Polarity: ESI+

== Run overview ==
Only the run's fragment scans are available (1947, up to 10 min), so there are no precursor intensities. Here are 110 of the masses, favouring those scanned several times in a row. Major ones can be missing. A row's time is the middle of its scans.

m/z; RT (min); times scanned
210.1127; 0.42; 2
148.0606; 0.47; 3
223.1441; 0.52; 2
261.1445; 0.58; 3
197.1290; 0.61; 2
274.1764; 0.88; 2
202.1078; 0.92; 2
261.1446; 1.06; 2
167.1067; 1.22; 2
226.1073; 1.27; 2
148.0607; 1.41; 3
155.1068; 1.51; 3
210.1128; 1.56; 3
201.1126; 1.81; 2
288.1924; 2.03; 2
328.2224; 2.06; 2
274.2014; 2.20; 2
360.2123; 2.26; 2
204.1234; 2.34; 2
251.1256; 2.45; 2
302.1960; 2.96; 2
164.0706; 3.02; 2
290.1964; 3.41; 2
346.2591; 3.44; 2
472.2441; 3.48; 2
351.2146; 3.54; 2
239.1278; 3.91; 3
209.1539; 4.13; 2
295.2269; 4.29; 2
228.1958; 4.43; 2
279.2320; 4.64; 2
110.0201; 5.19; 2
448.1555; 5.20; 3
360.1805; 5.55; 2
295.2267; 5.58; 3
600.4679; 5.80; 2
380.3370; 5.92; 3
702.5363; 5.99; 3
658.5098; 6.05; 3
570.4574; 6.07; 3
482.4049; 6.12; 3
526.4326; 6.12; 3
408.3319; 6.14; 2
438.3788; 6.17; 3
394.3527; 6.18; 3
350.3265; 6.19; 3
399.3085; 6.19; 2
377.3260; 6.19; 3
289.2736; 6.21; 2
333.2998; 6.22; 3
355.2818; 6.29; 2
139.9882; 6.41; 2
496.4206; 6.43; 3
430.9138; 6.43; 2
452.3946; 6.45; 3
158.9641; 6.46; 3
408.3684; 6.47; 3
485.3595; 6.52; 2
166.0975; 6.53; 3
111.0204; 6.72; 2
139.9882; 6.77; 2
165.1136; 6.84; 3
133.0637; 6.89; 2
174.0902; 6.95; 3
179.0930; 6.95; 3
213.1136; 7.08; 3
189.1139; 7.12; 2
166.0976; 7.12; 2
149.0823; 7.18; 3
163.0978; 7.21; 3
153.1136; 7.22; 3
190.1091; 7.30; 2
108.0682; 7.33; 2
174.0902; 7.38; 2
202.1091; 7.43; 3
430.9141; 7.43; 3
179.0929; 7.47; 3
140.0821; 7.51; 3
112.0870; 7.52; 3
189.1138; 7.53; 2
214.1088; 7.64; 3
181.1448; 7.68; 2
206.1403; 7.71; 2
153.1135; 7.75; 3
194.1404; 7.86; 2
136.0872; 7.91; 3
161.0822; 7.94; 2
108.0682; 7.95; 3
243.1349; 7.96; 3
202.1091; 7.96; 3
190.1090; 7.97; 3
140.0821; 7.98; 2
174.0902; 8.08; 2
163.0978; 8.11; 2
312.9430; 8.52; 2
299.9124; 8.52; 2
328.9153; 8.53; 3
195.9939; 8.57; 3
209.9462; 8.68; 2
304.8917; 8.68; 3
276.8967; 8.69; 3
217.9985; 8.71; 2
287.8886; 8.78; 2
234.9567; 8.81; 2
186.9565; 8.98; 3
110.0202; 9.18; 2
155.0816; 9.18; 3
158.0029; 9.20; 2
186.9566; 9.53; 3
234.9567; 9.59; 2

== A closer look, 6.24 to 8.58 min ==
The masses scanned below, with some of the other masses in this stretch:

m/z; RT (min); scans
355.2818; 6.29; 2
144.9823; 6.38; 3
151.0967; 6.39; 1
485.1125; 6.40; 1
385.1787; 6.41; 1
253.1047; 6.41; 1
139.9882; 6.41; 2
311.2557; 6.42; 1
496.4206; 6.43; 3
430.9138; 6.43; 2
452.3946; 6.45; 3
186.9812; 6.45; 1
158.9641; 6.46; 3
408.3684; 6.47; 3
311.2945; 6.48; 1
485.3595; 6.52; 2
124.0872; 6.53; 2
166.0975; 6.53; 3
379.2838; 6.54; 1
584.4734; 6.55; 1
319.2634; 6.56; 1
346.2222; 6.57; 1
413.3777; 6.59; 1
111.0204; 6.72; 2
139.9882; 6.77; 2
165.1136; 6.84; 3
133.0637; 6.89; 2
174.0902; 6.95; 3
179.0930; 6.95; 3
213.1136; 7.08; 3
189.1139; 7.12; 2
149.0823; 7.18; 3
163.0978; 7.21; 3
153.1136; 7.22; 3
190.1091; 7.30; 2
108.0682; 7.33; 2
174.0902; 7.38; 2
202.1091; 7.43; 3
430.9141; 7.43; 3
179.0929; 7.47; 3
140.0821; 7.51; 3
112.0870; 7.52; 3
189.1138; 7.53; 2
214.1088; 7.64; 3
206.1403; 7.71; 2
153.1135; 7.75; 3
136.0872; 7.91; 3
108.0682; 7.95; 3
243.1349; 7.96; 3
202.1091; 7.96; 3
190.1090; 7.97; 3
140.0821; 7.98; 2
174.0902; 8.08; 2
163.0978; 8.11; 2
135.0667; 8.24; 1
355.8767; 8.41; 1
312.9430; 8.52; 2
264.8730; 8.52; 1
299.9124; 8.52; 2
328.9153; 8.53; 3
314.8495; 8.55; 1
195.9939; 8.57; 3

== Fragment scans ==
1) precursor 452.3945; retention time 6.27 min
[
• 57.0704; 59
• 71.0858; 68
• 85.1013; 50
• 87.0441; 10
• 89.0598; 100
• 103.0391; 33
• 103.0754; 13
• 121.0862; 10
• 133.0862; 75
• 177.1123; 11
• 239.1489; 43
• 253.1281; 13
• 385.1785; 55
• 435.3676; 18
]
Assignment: Tentatively CCCCCCCCCCCCCCOCCOCCOCCOCCOCCO or a related isomer (C24H50O6, [M+NH4]+). Likely class: Organooxygen compounds.
Peaks: 57.0704 = C4H9+; 71.0858 = C5H11+; 85.1013 = C6H13+; 87.0441 = C4H7O2+; 103.0391 = C4H7O3+; 103.0754 = C5H11O2+; 121.0862 = C5H13O3+; 239.1489 = C10H23O6+; 435.3676 = C24H51O6+ loss of NH3

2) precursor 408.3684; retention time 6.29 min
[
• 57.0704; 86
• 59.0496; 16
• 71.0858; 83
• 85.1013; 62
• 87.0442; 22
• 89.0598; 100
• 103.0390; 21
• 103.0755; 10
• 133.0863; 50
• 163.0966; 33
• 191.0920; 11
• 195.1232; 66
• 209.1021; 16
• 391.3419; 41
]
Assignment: Tentatively 2-[2-[2-(2-tetradecoxyethoxy)ethoxy]ethoxy]ethanol, CCCCCCCCCCCCCCOCCOCCOCCOCCO or a related isomer (C22H46O5, [M+NH4]+). Likely class: Organooxygen compounds.
Peaks: 57.0704 = C4H9+; 59.0496 = C3H7O+; 71.0858 = C5H11+; 85.1013 = C6H13+; 87.0442 = C4H7O2+; 103.0390 = C4H7O3+; 103.0755 = C5H11O2+; 163.0966 = C7H15O4+; 195.1232 = C8H19O5+; 391.3419 = C22H47O5+ loss of NH3
Structure candidates for C22H46O5 [M+NH4]+, most likely first: 2-[2-[2-(2-tetradecoxyethoxy)ethoxy]ethoxy]ethanol, CCCCCCCCCCCCCCOCCOCCOCCOCCO, p=20%; something else, p=80%

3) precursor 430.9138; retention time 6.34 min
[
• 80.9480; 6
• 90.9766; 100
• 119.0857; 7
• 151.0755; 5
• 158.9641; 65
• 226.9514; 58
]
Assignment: Reads as salt cluster ion.

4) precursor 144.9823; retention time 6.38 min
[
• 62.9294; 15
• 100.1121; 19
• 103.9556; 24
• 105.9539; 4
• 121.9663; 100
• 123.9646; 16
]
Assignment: Reads as inorganic or metal-containing ion.

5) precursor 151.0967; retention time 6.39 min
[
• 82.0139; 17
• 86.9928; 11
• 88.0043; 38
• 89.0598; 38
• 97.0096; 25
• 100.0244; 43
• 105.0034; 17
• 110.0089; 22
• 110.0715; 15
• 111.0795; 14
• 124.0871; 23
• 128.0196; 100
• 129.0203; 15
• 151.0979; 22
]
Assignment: Ion formula C6H15O4+; adduct and structure open. May be an in-source fragment. Much of the strong signal is not assigned to this ion.

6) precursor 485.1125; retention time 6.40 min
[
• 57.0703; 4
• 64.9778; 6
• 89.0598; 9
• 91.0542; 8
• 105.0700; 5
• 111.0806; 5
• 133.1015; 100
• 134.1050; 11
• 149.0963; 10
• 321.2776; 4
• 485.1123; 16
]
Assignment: Best ion formula, uncertain: C23H21F3N2NaO3S+. Another ion of the same compound would help confirm this.
Peaks: 57.0703 = C4H9+; 91.0542 = C7H7+; 105.0700 = C8H9+; 111.0806 = C7H11O+; 133.1015 = C10H13+; 149.0963 = C10H13O+; 485.1123 = precursor

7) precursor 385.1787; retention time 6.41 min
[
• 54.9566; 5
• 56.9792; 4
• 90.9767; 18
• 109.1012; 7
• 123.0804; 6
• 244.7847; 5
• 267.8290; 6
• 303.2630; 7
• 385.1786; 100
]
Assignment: Best ion formula, uncertain: C21H30KO4+. This scan alone may not settle the call.

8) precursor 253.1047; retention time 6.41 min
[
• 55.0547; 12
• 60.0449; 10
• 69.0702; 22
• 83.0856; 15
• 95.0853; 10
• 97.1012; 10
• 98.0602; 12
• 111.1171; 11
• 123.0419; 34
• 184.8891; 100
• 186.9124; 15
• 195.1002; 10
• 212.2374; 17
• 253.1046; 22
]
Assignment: Best ion formula, uncertain: C11H18NaO5+. This spectrum alone may not be enough to confirm it. Much of the strong signal is not assigned to this ion.

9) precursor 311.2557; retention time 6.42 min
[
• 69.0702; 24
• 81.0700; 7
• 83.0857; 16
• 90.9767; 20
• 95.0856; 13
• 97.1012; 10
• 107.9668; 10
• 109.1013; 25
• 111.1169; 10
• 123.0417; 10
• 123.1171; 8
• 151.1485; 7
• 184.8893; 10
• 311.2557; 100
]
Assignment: Ion C17H36NaO3+, likely [M+Na]+ of C17H36O3; structure open. Another ion of the same compound would help confirm this.
Peaks: 69.0702 = C5H9+; 81.0700 = C6H9+; 83.0857 = C6H11+; 95.0856 = C7H11+; 97.1012 = C7H13+; 109.1013 = C8H13+; 111.1169 = C8H15+; 123.1171 = C9H15+; 151.1485 = C11H19+; 311.2557 = precursor

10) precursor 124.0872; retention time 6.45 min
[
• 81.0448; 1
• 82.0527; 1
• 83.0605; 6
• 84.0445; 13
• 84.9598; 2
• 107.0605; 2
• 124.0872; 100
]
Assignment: Best ion formula, uncertain: C6H10N3+.

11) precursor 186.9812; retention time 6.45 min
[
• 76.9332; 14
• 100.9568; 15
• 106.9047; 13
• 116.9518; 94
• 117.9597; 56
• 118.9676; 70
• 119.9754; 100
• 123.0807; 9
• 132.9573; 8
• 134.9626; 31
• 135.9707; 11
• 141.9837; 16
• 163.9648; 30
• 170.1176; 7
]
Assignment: Reads as inorganic or metal-containing ion.

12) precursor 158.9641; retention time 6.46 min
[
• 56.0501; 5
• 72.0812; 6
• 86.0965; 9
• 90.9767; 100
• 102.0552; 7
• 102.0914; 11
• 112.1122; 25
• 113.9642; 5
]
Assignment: No confident formula. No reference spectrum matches.

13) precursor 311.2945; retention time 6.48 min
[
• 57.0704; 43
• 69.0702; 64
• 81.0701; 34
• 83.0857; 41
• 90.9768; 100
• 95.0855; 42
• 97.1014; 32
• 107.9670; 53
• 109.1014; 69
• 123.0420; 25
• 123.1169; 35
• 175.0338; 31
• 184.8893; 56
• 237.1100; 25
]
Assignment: Ion formula C20H39O2+; adduct and structure open.

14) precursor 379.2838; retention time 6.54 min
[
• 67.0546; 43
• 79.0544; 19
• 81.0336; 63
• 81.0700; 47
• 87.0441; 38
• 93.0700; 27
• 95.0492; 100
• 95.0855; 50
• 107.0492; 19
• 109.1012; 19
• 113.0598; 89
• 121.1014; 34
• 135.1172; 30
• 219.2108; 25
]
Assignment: Best ion formula, uncertain: C23H39O4+.
Peaks: 67.0546 = C5H7+; 79.0544 = C6H7+; 81.0336 = C5H5O+; 81.0700 = C6H9+; 87.0441 = C4H7O2+; 93.0700 = C7H9+; 95.0492 = C6H7O+; 95.0855 = C7H11+; 107.0492 = C7H7O+; 109.1012 = C8H13+; 113.0598 = C6H9O2+; 121.1014 = C9H13+; 135.1172 = C10H15+; 219.2108 = C16H27+
Structure candidates for C23H38O4 [M+H]+, most likely first: Persenone A, CCCCCC=CCC=CCCCCCC=CC(=O)CC(O)COC(C)=O, p=20%; something else, p=80%

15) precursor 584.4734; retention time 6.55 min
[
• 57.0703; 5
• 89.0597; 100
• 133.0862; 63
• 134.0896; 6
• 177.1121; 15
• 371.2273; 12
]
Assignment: Tentatively CCCCCCCCCCCCCCOCCOCCOCCOCCOCCOCCOCCOCCO or a related isomer (C30H62O9, [M+NH4]+). Likely class: Organooxygen compounds.
Peaks: 57.0703 = C4H9+; 89.0597 = C4H9O2+; 133.0862 = C6H13O3+; 177.1121 = C8H17O4+; 371.2273 = C16H35O9+

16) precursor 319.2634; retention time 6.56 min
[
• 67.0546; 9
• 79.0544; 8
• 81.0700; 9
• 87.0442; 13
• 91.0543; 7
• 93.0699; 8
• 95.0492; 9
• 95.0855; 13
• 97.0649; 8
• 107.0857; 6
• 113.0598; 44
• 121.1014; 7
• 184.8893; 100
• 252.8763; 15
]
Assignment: Best ion formula, uncertain: C21H35O2+. Much of the strong signal is not assigned to this ion.

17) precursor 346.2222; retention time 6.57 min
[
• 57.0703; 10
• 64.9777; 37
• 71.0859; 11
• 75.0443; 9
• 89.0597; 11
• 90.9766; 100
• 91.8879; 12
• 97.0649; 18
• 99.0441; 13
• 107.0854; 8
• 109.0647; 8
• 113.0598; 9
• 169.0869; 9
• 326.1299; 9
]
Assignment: Best ion formula, uncertain: C17H32NO6+. This spectrum alone may not be enough to confirm it. Much of the strong signal is not assigned to this ion.

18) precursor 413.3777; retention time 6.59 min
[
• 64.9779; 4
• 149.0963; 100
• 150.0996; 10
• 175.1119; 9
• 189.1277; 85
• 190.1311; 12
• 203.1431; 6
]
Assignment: Tentatively alpha-Tocopherol, Cc1c(C)c2c(c(C)c1O)CCC(C)(CCCC(C)CCCC(C)CCCC(C)C)O2 or a related isomer (C29H50O2, [M+H-H2O]+). Likely class: Prenol lipids.
Peaks: 149.0963 = C10H13O+; 175.1119 = C12H15O+; 189.1277 = C13H17O+; 203.1431 = C14H19O+

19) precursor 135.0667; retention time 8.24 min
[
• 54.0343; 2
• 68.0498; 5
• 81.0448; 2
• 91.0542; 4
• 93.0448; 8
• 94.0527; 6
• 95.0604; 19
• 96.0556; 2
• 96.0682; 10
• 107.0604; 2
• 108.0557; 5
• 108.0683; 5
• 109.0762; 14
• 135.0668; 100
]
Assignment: Ion C6H7N4+, likely [M+H]+ of C6H6N4; structure open.
Peaks: 54.0343 = C3H4N+ loss of C3H3N3; 68.0498 = C4H6N+ loss of C2HN3; 81.0448 = C4H5N2+ loss of C2H2N2; 93.0448 = C5H5N2+ loss of CH2N2; 94.0527 = C5H6N2+•; 95.0604 = C5H7N2+ loss of CN2; 108.0557 = C5H6N3+ loss of HCN; 135.0668 = precursor

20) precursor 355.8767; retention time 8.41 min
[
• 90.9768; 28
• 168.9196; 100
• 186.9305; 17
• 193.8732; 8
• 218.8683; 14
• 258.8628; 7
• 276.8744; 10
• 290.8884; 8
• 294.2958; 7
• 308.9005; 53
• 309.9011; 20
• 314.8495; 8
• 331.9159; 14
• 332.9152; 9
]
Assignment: Reads as inorganic or metal-containing ion.

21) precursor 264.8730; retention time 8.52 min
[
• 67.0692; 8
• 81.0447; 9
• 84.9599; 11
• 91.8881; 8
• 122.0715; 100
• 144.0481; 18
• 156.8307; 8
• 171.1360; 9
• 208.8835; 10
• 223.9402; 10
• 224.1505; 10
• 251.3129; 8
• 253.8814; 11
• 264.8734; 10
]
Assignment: No confident formula. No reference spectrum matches.

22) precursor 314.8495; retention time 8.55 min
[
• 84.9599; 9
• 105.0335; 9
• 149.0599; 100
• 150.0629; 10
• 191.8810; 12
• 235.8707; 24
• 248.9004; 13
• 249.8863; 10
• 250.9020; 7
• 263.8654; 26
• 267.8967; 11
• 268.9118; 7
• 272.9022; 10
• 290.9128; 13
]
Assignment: Reads as inorganic or metal-containing ion.

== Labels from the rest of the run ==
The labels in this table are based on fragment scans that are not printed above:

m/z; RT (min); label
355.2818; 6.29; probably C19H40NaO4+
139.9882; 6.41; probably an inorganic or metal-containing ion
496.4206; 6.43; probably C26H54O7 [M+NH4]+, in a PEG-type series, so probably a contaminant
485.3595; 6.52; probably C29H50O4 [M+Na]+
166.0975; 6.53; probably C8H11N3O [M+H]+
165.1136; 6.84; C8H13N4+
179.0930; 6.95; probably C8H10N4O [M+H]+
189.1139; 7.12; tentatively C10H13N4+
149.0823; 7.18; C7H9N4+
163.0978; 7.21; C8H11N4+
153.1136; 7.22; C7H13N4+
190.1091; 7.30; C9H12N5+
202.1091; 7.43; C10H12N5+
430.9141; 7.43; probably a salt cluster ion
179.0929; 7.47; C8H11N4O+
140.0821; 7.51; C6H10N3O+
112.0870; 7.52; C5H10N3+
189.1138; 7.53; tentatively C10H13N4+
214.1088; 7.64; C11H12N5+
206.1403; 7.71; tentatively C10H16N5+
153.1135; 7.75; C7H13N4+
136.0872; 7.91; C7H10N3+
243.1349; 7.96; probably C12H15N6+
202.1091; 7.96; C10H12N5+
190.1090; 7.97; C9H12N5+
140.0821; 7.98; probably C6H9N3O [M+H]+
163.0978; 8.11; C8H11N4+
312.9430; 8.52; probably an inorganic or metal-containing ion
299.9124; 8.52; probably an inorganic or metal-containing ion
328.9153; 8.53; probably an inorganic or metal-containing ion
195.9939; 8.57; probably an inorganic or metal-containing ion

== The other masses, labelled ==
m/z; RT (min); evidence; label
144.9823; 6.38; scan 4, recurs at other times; probably an inorganic or metal-containing ion (perhaps background, or a peak's tail)
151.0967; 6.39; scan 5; probably C6H15O4+ (the spectrum may be mixed)
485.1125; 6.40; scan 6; tentatively C23H21F3N2NaO3S+
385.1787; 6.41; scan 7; tentatively C21H30KO4+
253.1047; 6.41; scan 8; tentatively C11H18NaO5+ (the spectrum may be mixed)
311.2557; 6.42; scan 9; probably C17H36O3 [M+Na]+
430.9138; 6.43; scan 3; probably a salt cluster ion
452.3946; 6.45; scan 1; tentatively CCCCCCCCCCCCCCOCCOCCOCCOCCOCCO or an isomer, C24H50O6 [M+NH4]+, usually a lab contaminant
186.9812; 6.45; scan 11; probably an inorganic or metal-containing ion
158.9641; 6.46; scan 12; not assigned
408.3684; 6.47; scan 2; tentatively 2-[2-[2-(2-tetradecoxyethoxy)ethoxy]ethoxy]ethanol or an isomer, C22H46O5 [M+NH4]+, usually a lab contaminant
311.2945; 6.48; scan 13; probably C20H39O2+
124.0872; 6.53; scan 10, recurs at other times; tentatively C6H10N3+ (perhaps background, or a peak's tail)
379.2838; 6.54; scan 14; tentatively C23H39O4+
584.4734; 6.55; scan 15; tentatively CCCCCCCCCCCCCCOCCOCCOCCOCCOCCOCCOCCOCCO or an isomer, C30H62O9 [M+NH4]+, usually a lab contaminant
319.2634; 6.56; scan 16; tentatively C21H35O2+ (the spectrum may be mixed)
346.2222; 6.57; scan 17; tentatively C17H32NO6+ (the spectrum may be mixed)
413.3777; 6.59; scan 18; tentatively alpha-Tocopherol or an isomer, C29H50O2 [M+H-H2O]+
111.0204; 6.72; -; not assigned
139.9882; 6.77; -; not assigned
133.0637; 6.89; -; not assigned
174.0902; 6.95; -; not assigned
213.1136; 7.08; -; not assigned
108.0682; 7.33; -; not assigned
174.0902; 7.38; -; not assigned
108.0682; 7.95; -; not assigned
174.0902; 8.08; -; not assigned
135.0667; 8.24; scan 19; probably C6H6N4 [M+H]+
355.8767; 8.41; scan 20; probably an inorganic or metal-containing ion
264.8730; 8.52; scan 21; not assigned
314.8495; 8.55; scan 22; probably an inorganic or metal-containing ion